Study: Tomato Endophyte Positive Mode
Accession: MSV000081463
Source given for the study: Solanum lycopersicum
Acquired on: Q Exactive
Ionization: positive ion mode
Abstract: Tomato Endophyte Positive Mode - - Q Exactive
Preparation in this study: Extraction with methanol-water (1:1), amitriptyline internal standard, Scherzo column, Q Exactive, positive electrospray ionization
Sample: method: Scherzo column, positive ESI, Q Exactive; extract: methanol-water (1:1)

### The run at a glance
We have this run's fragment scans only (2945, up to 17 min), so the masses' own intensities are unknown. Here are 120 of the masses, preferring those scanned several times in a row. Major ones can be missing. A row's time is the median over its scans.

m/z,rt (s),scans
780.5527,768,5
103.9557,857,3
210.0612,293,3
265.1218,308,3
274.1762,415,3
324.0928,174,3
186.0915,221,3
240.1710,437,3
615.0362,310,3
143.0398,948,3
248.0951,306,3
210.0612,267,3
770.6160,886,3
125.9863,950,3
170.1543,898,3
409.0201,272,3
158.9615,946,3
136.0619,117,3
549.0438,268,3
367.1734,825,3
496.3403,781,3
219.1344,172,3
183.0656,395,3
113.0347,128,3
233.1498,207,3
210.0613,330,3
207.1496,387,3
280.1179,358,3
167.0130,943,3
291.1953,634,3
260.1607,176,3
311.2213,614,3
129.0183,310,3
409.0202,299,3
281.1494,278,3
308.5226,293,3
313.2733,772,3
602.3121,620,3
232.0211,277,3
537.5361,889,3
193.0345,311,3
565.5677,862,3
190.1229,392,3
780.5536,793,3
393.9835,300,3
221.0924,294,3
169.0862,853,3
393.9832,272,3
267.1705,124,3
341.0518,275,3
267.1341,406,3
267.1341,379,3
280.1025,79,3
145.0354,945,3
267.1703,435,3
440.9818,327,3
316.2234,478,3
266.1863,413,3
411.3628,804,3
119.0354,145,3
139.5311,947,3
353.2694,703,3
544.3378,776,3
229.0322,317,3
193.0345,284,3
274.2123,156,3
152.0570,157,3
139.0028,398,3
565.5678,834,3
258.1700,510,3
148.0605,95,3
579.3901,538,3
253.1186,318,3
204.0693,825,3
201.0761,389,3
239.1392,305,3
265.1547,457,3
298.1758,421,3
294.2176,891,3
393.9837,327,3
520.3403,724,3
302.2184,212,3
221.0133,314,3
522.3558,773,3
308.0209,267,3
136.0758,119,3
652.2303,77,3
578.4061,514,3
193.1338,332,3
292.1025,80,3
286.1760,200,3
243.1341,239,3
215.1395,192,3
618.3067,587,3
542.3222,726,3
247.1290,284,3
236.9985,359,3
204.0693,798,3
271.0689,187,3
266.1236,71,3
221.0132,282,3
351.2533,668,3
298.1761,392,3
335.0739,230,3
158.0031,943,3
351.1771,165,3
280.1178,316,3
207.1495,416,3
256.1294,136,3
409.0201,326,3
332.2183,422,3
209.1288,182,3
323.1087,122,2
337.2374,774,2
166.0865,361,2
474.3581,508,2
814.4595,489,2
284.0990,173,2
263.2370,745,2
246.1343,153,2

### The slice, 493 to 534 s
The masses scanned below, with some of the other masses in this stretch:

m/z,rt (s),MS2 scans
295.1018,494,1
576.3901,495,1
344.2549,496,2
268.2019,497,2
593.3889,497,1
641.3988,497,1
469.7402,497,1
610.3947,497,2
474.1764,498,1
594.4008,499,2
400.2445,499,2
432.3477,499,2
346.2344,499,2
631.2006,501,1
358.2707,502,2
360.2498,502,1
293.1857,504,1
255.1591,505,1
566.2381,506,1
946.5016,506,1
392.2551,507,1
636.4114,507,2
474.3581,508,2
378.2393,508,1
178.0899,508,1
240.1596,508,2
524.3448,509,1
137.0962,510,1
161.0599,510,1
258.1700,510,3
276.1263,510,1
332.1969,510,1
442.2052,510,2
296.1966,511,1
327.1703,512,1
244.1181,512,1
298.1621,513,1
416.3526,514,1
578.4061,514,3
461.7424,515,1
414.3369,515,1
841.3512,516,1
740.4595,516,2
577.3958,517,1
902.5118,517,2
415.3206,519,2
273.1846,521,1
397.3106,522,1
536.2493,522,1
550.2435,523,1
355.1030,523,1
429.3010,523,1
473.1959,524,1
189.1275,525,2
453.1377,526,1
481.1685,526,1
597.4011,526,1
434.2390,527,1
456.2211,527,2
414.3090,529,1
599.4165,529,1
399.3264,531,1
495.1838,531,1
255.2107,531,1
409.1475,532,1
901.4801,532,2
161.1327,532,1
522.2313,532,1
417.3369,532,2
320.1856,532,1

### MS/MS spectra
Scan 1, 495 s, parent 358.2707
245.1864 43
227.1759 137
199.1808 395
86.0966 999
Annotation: Likely formula C18H35N3O4 ([M+H]+, ion C18H36N3O4+).
Peaks: 86.0966: C5H12N+; 199.1808: C11H23N2O+ (loss of C7H13NO3); 227.1759: C12H23N2O2+ (loss of C6H13NO2); 245.1864: C12H25N2O3+ (loss of C6H11NO)
Structure candidates for C18H35N3O4 [M+H]+, most likely first: Leu-leu-leu, CC(C)CC(N)C(=O)NC(CC(C)C)C(=O)NC(CC(C)C)C(=O)O: 0.15; Ile-Ile-Ile, CCC(C)C(N)C(=O)NC(C(=O)NC(C(=O)O)C(C)CC)C(C)CC: 0.04; something else: 0.81

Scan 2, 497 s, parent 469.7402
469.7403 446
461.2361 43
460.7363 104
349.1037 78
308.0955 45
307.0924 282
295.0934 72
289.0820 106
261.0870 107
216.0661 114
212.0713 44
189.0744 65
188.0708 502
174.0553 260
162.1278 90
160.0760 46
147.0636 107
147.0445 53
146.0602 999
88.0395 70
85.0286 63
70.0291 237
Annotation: Low-mass fragments fit 162.1278 C11H16N+, 88.0395 C3H6NO2+, 85.0286 C4H5O2+, 70.0291 C3H4NO+.

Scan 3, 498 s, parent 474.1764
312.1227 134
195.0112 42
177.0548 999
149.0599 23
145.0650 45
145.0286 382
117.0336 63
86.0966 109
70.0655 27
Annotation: Likely formula C24H27NO9 ([M+H]+, ion C24H28NO9+).
Peaks: 86.0966: C5H12N+; 117.0336: C8H5O+; 145.0286: C9H5O2+; 145.0650: C10H9O+; 177.0548: C10H9O3+; 312.1227: C18H18NO4+ (loss of C6H10O5)

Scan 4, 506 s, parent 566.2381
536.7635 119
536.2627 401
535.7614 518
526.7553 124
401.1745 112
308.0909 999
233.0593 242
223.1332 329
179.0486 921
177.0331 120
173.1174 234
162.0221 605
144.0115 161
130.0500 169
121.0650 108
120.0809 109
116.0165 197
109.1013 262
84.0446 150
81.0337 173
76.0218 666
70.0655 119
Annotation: Ion formula probably C23H40N3O11S+.
Peaks: 70.0655: C4H8N+; 76.0218: C2H6NS+; 81.0337: C5H5O+; 84.0446: C4H6NO+; 109.1013: C8H13+; 116.0165: C4H6NOS+; 120.0809: C8H10N+; 121.0650: C8H9O+; 130.0500: C5H8NO3+; 144.0115: C5H6NO2S+; 162.0221: C5H8NO3S+; 173.1174: C9H17O3+; 223.1332: C13H19O3+; 308.0909: C10H18N3O6S+; 401.1745: C18H29N2O6S+ (loss of C5H11NO5)

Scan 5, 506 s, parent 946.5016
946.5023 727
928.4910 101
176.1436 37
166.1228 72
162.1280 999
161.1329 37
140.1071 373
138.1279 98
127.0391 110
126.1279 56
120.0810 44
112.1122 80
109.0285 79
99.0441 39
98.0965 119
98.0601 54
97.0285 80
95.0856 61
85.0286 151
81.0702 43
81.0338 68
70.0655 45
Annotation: Likely formula C46H75NO19 ([M+H]+, ion C46H76NO19+).
Peaks: 70.0655: C4H8N+; 81.0338: C5H5O+; 81.0702: C6H9+; 85.0286: C4H5O2+; 95.0856: C7H11+; 97.0285: C5H5O2+; 98.0601: C5H8NO+; 98.0965: C6H12N+; 109.0285: C6H5O2+; 112.1122: C7H14N+; 120.0810: C8H10N+; 126.1279: C8H16N+; 127.0391: C6H7O3+; 138.1279: C9H16N+; 140.1071: C8H14NO+; 162.1280: C11H16N+; 166.1228: C10H16NO+; 928.4910: C46H74NO18+ (loss of H2O); 946.5023: C46H76NO19+ (precursor)

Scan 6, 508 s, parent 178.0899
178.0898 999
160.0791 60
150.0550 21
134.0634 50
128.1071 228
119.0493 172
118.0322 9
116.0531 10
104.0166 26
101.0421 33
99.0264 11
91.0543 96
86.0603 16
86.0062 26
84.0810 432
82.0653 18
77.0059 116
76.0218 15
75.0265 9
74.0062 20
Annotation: Ion formula probably C7H16NO2S+.
Peaks: 74.0062: C2H4NS+ (loss of C5H12O2); 77.0059: C2H5OS+ (loss of C5H11NO); 82.0653: C5H8N+; 84.0810: C5H10N+ (loss of C2H6O2S); 86.0062: C3H4NS+; 91.0543: C7H7+; 101.0421: C5H9S+ (loss of C2H7NO2); 104.0166: C3H6NOS+ (loss of C4H10O); 128.1071: C7H14NO+ (loss of H2OS); 134.0634: C5H12NOS+ (loss of C2H4O); 160.0791: C7H14NOS+ (loss of H2O); 178.0898: C7H16NO2S+ (precursor)

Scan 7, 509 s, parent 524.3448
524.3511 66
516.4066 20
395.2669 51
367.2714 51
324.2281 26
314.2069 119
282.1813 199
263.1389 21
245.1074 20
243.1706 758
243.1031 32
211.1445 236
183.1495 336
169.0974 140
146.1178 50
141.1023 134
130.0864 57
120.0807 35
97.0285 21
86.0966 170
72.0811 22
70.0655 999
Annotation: Likely formula C26H45N5O6 ([M+H]+, ion C26H46N5O6+). Likely class: Polypeptides.
Peaks: 70.0655: C4H8N+; 86.0966: C5H12N+; 130.0864: C6H12NO2+; 141.1023: C7H13N2O+; 146.1178: C7H16NO2+; 169.0974: C8H13N2O2+; 183.1495: C10H19N2O+; 211.1445: C11H19N2O2+; 243.1706: C12H23N2O3+; 282.1813: C14H24N3O3+; 314.2069: C15H28N3O4+; 367.2714: C19H35N4O3+ (loss of C7H11NO3); 395.2669: C20H35N4O4+ (loss of C6H11NO2); 524.3511: C26H46N5O6+ (precursor)

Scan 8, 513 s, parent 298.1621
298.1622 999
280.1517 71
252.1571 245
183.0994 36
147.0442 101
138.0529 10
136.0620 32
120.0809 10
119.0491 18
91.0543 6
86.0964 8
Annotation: Losses from the precursor: H2O to 280.1517, CH2O2 to 252.1571. Low-mass fragments fit 136.0620 C5H6N5+. Candidate ion formulas, none certain: C13H25NNaO5+, score 0.38.

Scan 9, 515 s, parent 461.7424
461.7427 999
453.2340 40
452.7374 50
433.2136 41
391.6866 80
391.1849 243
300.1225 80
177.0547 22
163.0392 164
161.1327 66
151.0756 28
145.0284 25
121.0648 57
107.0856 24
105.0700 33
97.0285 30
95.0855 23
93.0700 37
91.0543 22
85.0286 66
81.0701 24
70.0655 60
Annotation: Low-mass fragments fit 161.1327 C12H17+, 121.0648 C8H9O+, 107.0856 C8H11+, 105.0700 C8H9+, 97.0285 C5H5O2+, 95.0855 C7H11+, 93.0700 C7H9+, 91.0543 C7H7+, 85.0286 C4H5O2+, 81.0701 C6H9+, 70.0655 C4H8N+. Often a marker: 70.0655 (proline immonium); isomers are possible.

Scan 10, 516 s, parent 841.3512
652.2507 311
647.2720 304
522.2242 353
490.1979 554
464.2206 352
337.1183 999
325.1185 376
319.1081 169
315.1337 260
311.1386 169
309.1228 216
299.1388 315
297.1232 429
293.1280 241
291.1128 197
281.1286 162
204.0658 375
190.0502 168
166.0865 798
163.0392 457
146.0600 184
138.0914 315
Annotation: Tentatively COC(=O)C1C(=O)c2c([nH]c(Cc3[nH]c(C=O)c(C)c3CCOC3OC(CO)C(O)C(O)C3O)c2C)C1c1[nH]c(CC2NC(=O)C(C(O)CO)=C2C)c(C)c1CCC(=O)O or a related isomer (C41H52N4O15, [M+H]+).
Peaks: 138.0914: C8H12NO+; 146.0600: C9H8NO+; 163.0392: C9H7O3+; 166.0865: C9H12NO2+; 190.0502: C10H8NO3+; 204.0658: C11H10NO3+; 281.1286: C17H17N2O2+; 291.1128: C18H15N2O2+; 293.1280: C18H17N2O2+; 297.1232: C17H17N2O3+; 299.1388: C17H19N2O3+; 309.1228: C18H17N2O3+; 311.1386: C18H19N2O3+; 315.1337: C17H19N2O4+; 319.1081: C19H15N2O3+; 325.1185: C18H17N2O4+; 337.1183: C19H17N2O4+; 490.1979: C27H28N3O6+; 522.2242: C28H32N3O7+; 652.2507: C33H38N3O11+ (loss of C8H15NO4)

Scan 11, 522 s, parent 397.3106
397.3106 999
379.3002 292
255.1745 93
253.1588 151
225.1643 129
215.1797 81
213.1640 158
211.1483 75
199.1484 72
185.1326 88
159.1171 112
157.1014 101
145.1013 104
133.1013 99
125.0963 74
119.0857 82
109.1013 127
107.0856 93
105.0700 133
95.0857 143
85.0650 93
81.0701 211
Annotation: Losses from the precursor: H2O to 379.3002. Low-mass fragments fit 159.1171 C12H15+, 157.1014 C12H13+, 145.1013 C11H13+, 133.1013 C10H13+, 125.0963 C8H13O+, 119.0857 C9H11+, 109.1013 C8H13+, 107.0856 C8H11+, 105.0700 C8H9+, 95.0857 C7H11+, 85.0650 C5H9O+, 81.0701 C6H9+.

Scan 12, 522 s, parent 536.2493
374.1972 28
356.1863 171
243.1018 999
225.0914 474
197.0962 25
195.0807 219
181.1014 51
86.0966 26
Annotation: Likely formula C27H37NO10 ([M+H]+, ion C27H38NO10+).
Peaks: 181.1014: C14H13+; 195.0807: C14H11O+; 225.0914: C15H13O2+; 243.1018: C15H15O3+; 356.1863: C21H26NO4+ (loss of C6H12O6)

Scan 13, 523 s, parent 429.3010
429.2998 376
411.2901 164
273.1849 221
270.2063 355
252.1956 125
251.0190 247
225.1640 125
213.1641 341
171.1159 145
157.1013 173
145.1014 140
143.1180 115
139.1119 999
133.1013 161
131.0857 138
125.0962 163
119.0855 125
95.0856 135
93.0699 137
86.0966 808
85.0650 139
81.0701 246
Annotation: Losses from the precursor: H2O to 411.2901. Candidate ion formulas, none certain: C20H41N6O2S+, score 0.65. If right, neutral C20H40N6O2S, [M+H]+. Under C20H41N6O2S+: fragments: 411.2901 C20H39N6OS+, 273.1849 C11H25N6S+, 252.1956 C15H26NO2+, 213.1641 C16H21+, 157.1013 C12H13+, 145.1014 C11H13+, 143.1180 C7H15N2O+, 139.1119 C9H15O+, 133.1013 C10H13+, 131.0857 C10H11+, 125.0962 C8H13O+, 119.0855 C9H11+, 95.0856 C7H11+, 93.0699 C7H9+, 86.0966 C5H12N+, 85.0650 C5H9O+, 81.0701 C6H9+.

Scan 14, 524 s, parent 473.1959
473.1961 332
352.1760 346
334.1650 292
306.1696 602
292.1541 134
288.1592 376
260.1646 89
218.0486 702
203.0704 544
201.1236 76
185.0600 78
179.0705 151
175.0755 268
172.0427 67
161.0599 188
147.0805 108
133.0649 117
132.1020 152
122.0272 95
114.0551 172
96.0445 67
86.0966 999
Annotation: Candidate ion formulas, none certain: C21H33N2O8S+, score 0.51. Under C21H33N2O8S+: assigned ions: 352.1760 C18H26NO6+, 334.1650 C18H24NO5+, 306.1696 C17H24NO4+, 292.1541 C16H22NO4+, 288.1592 C17H22NO3+, 260.1646 C16H22NO2+, 218.0486 C8H12NO4S+, 203.0704 C12H11O3+, 201.1236 C9H17N2O3+, 179.0705 C10H11O3+, 175.0755 C11H11O2+, 172.0427 C7H10NO2S+, 161.0599 C10H9O2+, 147.0805 C10H11O+, 133.0649 C9H9O+, 132.1020 C6H14NO2+, 122.0272 C3H8NO2S+, 114.0551 C5H8NO2+, 96.0445 C5H6NO+, 86.0966 C5H12N+.

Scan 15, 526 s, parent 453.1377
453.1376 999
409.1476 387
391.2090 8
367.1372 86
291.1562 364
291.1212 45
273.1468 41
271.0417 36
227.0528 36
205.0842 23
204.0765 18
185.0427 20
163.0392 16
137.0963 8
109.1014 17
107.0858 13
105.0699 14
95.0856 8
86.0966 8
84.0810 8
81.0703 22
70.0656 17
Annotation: Likely formula C19H26O11 ([M+Na]+, ion C19H26NaO11+).
Peaks: 81.0703: C6H9+; 109.1014: C8H13+; 163.0392: C9H7O3+; 185.0427: C6H10NaO5+; 205.0842: C10H14NaO3+; 227.0528: C8H12NaO6+; 273.1468: C15H22NaO3+ (loss of C4H4O8); 291.1212: C14H20NaO5+ (loss of C5H6O6); 291.1562: C15H24NaO4+ (loss of C4H2O7); 367.1372: C16H24NaO8+ (loss of C3H2O3); 409.1476: C18H26NaO9+ (loss of CO2); 453.1376: C19H26NaO11+ (precursor)

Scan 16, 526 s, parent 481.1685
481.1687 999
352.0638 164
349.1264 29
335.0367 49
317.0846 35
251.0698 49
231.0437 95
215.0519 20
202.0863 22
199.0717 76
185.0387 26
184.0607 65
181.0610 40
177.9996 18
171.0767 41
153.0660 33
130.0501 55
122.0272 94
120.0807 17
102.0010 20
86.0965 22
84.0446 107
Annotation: Losses from the precursor: C5H8O4 to 349.1264. Low-mass fragments fit 171.0767 C7H11N2O3+, 153.0660 C7H9N2O2+, 130.0501 C5H8NO3+, 120.0807 C8H10N+, 86.0965 C5H12N+, 84.0446 C4H6NO+. Often a marker: 84.0446 (glutamate or glutamine fragment); isomers are possible.

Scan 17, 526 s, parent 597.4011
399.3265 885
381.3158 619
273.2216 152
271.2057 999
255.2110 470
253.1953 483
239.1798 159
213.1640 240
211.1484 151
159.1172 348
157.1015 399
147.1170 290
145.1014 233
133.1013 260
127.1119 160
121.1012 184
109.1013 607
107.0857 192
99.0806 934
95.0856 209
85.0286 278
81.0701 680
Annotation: Likely formula C33H56O9 ([M+H]+, ion C33H57O9+).
Peaks: 81.0701: C6H9+; 85.0286: C4H5O2+; 95.0856: C7H11+; 99.0806: C6H11O+; 107.0857: C8H11+; 109.1013: C8H13+; 121.1012: C9H13+; 127.1119: C8H15O+; 133.1013: C10H13+; 145.1014: C11H13+; 147.1170: C11H15+; 157.1015: C12H13+; 159.1172: C12H15+; 211.1484: C16H19+; 213.1640: C16H21+; 239.1798: C18H23+; 253.1953: C19H25+; 255.2110: C19H27+; 271.2057: C19H27O+; 273.2216: C19H29O+; 399.3265: C27H43O2+ (loss of C6H14O7)

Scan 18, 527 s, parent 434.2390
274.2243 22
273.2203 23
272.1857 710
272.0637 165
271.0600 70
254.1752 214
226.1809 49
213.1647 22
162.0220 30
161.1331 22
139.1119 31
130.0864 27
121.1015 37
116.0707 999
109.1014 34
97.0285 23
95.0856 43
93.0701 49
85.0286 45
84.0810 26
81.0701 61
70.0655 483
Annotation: Likely formula C20H35NO9 ([M+H]+, ion C20H36NO9+).
Peaks: 70.0655: C4H8N+; 81.0701: C6H9+; 85.0286: C4H5O2+; 93.0701: C7H9+; 95.0856: C7H11+; 116.0707: C5H10NO2+; 226.1809: C13H24NO2+; 254.1752: C14H24NO3+ (loss of C6H12O6); 272.1857: C14H26NO4+ (loss of C6H10O5)

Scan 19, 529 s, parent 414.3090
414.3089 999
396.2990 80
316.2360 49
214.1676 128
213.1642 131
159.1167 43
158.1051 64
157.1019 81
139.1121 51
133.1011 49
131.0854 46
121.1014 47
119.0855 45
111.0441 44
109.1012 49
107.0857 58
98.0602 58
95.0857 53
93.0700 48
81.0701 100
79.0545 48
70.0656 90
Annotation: Losses from the precursor: H2O to 396.2990. Low-mass fragments fit 159.1167 C12H15+, 157.1019 C12H13+, 139.1121 C9H15O+, 133.1011 C10H13+, 131.0854 C10H11+, 121.1014 C9H13+, 119.0855 C9H11+, 111.0441 C6H7O2+, 109.1012 C8H13+, 107.0857 C8H11+, 98.0602 C5H8NO+, 95.0857 C7H11+, 93.0700 C7H9+, 81.0701 C6H9+, 79.0545 C6H7+, 70.0656 C4H8N+. Often a marker: 70.0656 (proline immonium); isomers are possible.

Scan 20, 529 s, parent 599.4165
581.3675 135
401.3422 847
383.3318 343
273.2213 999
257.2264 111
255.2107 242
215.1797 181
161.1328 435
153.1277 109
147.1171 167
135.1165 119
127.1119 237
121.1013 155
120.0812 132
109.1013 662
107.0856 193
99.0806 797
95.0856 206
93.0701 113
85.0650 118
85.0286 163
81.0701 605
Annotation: Candidate ion formulas, none certain: C33H59O9+, score 0.72. If right, neutral C33H58O9, [M+H]+. Under C33H59O9+: assigned product ions: 401.3422 C27H45O2+, 273.2213 C19H29O+, 257.2264 C19H29+, 255.2107 C19H27+, 215.1797 C16H23+, 161.1328 C12H17+, 153.1277 C10H17O+, 147.1171 C11H15+, 135.1165 C10H15+, 127.1119 C8H15O+, 121.1013 C9H13+, 109.1013 C8H13+, 107.0856 C8H11+, 99.0806 C6H11O+, 95.0856 C7H11+, 93.0701 C7H9+, 85.0650 C5H9O+, 85.0286 C4H5O2+, 81.0701 C6H9+.

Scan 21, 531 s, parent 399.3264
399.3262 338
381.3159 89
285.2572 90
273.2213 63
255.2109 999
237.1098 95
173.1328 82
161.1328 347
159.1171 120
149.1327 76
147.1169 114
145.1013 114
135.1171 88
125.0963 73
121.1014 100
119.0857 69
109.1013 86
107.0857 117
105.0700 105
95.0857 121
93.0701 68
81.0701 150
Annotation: Ion formula C27H43O2+; adduct and structure open.
Peaks: 81.0701: C6H9+; 93.0701: C7H9+; 95.0857: C7H11+; 105.0700: C8H9+; 107.0857: C8H11+; 109.1013: C8H13+; 119.0857: C9H11+; 121.1014: C9H13+; 125.0963: C8H13O+; 135.1171: C10H15+; 145.1013: C11H13+; 147.1169: C11H15+; 149.1327: C11H17+; 159.1171: C12H15+; 161.1328: C12H17+; 173.1328: C13H17+; 255.2109: C19H27+ (loss of C8H16O2); 273.2213: C19H29O+ (loss of C8H14O); 285.2572: C21H33+ (loss of C6H10O2); 381.3159: C27H41O+ (loss of H2O); 399.3262: C27H43O2+ (precursor)

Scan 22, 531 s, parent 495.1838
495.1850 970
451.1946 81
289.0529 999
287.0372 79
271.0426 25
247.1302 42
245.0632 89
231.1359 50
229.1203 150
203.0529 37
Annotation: Likely formula C22H32O11 ([M+Na]+, ion C22H32NaO11+).
Peaks: 229.1203: C13H18NaO2+; 231.1359: C13H20NaO2+; 245.0632: C8H14NaO7+; 247.1302: C13H20NaO3+; 287.0372: C9H12NaO9+; 289.0529: C9H14NaO9+; 451.1946: C21H32NaO9+ (loss of CO2); 495.1850: C22H32NaO11+ (precursor)

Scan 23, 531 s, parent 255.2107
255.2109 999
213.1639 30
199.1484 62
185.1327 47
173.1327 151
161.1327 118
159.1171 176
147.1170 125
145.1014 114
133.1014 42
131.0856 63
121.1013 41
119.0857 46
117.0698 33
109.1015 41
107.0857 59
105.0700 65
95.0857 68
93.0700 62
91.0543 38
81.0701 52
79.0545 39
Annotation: Ion formula C19H27+; adduct and structure open. Likely class: Steroids and steroid derivatives.
Peaks: 79.0545: C6H7+ (loss of C13H20); 81.0701: C6H9+ (loss of C13H18); 91.0543: C7H7+ (loss of C12H20); 93.0700: C7H9+ (loss of C12H18); 95.0857: C7H11+ (loss of C12H16); 105.0700: C8H9+ (loss of C11H18); 107.0857: C8H11+ (loss of C11H16); 109.1015: C8H13+ (loss of C11H14); 117.0698: C9H9+ (loss of C10H18); 119.0857: C9H11+ (loss of C10H16); 121.1013: C9H13+ (loss of C10H14); 131.0856: C10H11+ (loss of C9H16); 133.1014: C10H13+ (loss of C9H14); 145.1014: C11H13+ (loss of C8H14); 147.1170: C11H15+ (loss of C8H12); 159.1171: C12H15+ (loss of C7H12); 161.1327: C12H17+ (loss of C7H10); 173.1327: C13H17+ (loss of C6H10); 185.1327: C14H17+ (loss of C5H10); 199.1484: C15H19+ (loss of C4H8); 213.1639: C16H21+ (loss of C3H6); 255.2109: C19H27+ (precursor)

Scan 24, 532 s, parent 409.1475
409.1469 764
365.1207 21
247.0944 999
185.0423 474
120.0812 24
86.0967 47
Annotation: Likely formula C18H26O9 ([M+Na]+, ion C18H26NaO9+).
Peaks: 185.0423: C6H10NaO5+; 247.0944: C12H16NaO4+ (loss of C6H10O5); 409.1469: C18H26NaO9+ (precursor)

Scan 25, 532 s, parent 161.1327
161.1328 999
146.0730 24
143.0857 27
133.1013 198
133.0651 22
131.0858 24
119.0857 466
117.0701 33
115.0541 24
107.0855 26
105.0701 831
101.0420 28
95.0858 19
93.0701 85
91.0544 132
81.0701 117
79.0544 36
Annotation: Ion formula C12H17+; adduct and structure open.
Peaks: 79.0544: C6H7+ (loss of C6H10); 81.0701: C6H9+ (loss of C6H8); 91.0544: C7H7+ (loss of C5H10); 93.0701: C7H9+ (loss of C5H8); 105.0701: C8H9+ (loss of C4H8); 119.0857: C9H11+ (loss of C3H6); 133.1013: C10H13+ (loss of C2H4); 161.1328: C12H17+ (precursor)

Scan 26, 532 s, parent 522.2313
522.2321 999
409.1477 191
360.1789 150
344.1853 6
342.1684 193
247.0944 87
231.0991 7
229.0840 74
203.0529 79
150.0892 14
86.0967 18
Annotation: Likely formula C24H37NO10 ([M+Na]+, ion C24H37NNaO10+).
Peaks: 86.0967: C5H12N+; 150.0892: C7H13NNaO+; 203.0529: C6H12NaO6+; 229.0840: C12H14NaO3+; 247.0944: C12H16NaO4+; 342.1684: C18H25NNaO4+ (loss of C6H12O6); 360.1789: C18H27NNaO5+ (loss of C6H10O5); 409.1477: C18H26NaO9+ (loss of C6H11NO); 522.2321: C24H37NNaO10+ (precursor)

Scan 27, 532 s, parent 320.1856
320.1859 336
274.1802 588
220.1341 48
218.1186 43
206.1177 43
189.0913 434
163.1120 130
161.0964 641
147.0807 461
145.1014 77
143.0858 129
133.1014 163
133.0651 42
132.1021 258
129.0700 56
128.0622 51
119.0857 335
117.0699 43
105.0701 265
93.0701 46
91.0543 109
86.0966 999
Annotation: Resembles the [M+H]+ spectrum of JA-L-Ile (CCC=CCC1C(=O)CCC1CC(=O)NC(C(=O)O)C(C)CC, m/z 324.2169); the precursor differs by -H4. (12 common, 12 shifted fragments) Formula C18H25NO4, [M+H]+. The formula is firmer than the structure.
Peaks: 86.0966: C5H12N+; 91.0543: C7H7+; 93.0701: C7H9+; 105.0701: C8H9+; 117.0699: C9H9+; 119.0857: C9H11+; 129.0700: C10H9+ (loss of C8H17NO4); 132.1021: C6H14NO2+ (loss of C12H12O2); 133.1014: C10H13+ (loss of C8H13NO4); 143.0858: C11H11+ (loss of C7H15NO4); 147.0807: C10H11O+ (loss of C8H15NO3); 161.0964: C11H13O+ (loss of C7H13NO3); 189.0913: C12H13O2+ (loss of C6H13NO2); 206.1177: C12H16NO2+ (loss of C6H10O2); 218.1186: C13H16NO2+ (loss of C5H10O2); 274.1802: C17H24NO2+ (loss of CH2O2); 320.1859: C18H26NO4+ (precursor)

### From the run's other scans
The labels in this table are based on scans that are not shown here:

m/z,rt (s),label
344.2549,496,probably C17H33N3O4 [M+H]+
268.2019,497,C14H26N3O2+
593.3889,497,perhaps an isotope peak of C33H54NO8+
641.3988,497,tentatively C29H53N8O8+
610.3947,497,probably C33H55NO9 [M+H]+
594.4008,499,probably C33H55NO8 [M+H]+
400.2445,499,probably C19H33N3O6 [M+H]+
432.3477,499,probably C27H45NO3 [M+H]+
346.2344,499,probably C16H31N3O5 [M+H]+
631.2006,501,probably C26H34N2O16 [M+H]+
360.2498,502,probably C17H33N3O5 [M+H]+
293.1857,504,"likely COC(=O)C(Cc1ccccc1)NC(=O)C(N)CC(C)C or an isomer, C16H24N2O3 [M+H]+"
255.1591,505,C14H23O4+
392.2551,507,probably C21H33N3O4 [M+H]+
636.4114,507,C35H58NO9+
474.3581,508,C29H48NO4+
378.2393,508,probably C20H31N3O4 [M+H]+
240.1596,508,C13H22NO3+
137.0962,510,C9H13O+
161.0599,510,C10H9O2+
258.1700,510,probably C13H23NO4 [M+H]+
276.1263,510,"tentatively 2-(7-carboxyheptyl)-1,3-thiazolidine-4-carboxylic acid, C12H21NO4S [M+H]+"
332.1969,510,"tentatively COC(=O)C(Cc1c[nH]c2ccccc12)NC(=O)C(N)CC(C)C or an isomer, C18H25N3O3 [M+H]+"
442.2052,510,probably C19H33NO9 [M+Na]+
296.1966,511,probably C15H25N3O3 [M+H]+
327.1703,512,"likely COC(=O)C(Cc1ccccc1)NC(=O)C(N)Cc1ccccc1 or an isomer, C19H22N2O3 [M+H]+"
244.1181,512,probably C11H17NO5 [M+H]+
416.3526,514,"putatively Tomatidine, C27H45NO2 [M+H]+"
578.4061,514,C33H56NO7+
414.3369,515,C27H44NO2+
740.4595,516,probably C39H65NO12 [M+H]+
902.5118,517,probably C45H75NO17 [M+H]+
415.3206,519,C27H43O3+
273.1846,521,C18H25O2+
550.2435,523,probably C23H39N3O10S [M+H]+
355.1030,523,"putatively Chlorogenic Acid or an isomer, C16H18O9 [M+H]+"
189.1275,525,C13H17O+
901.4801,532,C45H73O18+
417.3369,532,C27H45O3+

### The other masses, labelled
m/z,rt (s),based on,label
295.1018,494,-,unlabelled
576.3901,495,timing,probably [M+H-H2O]+ of the molecule that gives 594.4008 (C33H55NO8)
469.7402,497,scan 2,unlabelled
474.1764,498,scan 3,probably C24H27NO9 [M+H]+
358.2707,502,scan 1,probably C18H35N3O4 [M+H]+
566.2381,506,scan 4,tentatively C23H40N3O11S+
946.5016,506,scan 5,probably C46H75NO19 [M+H]+
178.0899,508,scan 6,tentatively C7H16NO2S+
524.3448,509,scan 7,probably C26H45N5O6 [M+H]+
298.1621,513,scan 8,unlabelled
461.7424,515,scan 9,unlabelled
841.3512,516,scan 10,"tentatively COC(=O)C1C(=O)c2c([nH]c(Cc3[nH]c(C=O)c(C)c3CCOC3OC(CO)C(O)C(O)C3O)c2C)C1c1[nH]c(CC2NC(=O)C(C(O)CO)=C2C)c(C)c1CCC(=O)O or an isomer, C41H52N4O15 [M+H]+"
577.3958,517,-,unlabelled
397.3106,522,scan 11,unlabelled
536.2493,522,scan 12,probably C27H37NO10 [M+H]+
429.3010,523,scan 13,unlabelled
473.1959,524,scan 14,unlabelled
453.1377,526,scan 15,probably C19H26O11 [M+Na]+
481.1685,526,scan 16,unlabelled
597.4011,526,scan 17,probably C33H56O9 [M+H]+
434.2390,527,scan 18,probably C20H35NO9 [M+H]+
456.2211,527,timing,probably [M+Na]+ of the molecule that gives 434.2390 (C20H35NO9)
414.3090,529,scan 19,unlabelled
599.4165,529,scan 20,unlabelled
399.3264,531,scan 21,C27H43O2+
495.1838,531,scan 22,probably C22H32O11 [M+Na]+
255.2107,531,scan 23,C19H27+
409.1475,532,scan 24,probably C18H26O9 [M+Na]+
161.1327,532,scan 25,C12H17+
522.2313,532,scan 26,probably C24H37NO10 [M+Na]+
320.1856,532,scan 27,probably C18H25NO4 [M+H]+

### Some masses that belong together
- At 499 s, 2 masses probably come from one molecule, C33H55NO8: 594.4008 [M+H]+ and 576.3901 [M+H-H2O]+.
- At 527 s, 2 masses probably come from one molecule, C20H35NO9: 434.2390 [M+H]+ and 456.2211 [M+Na]+.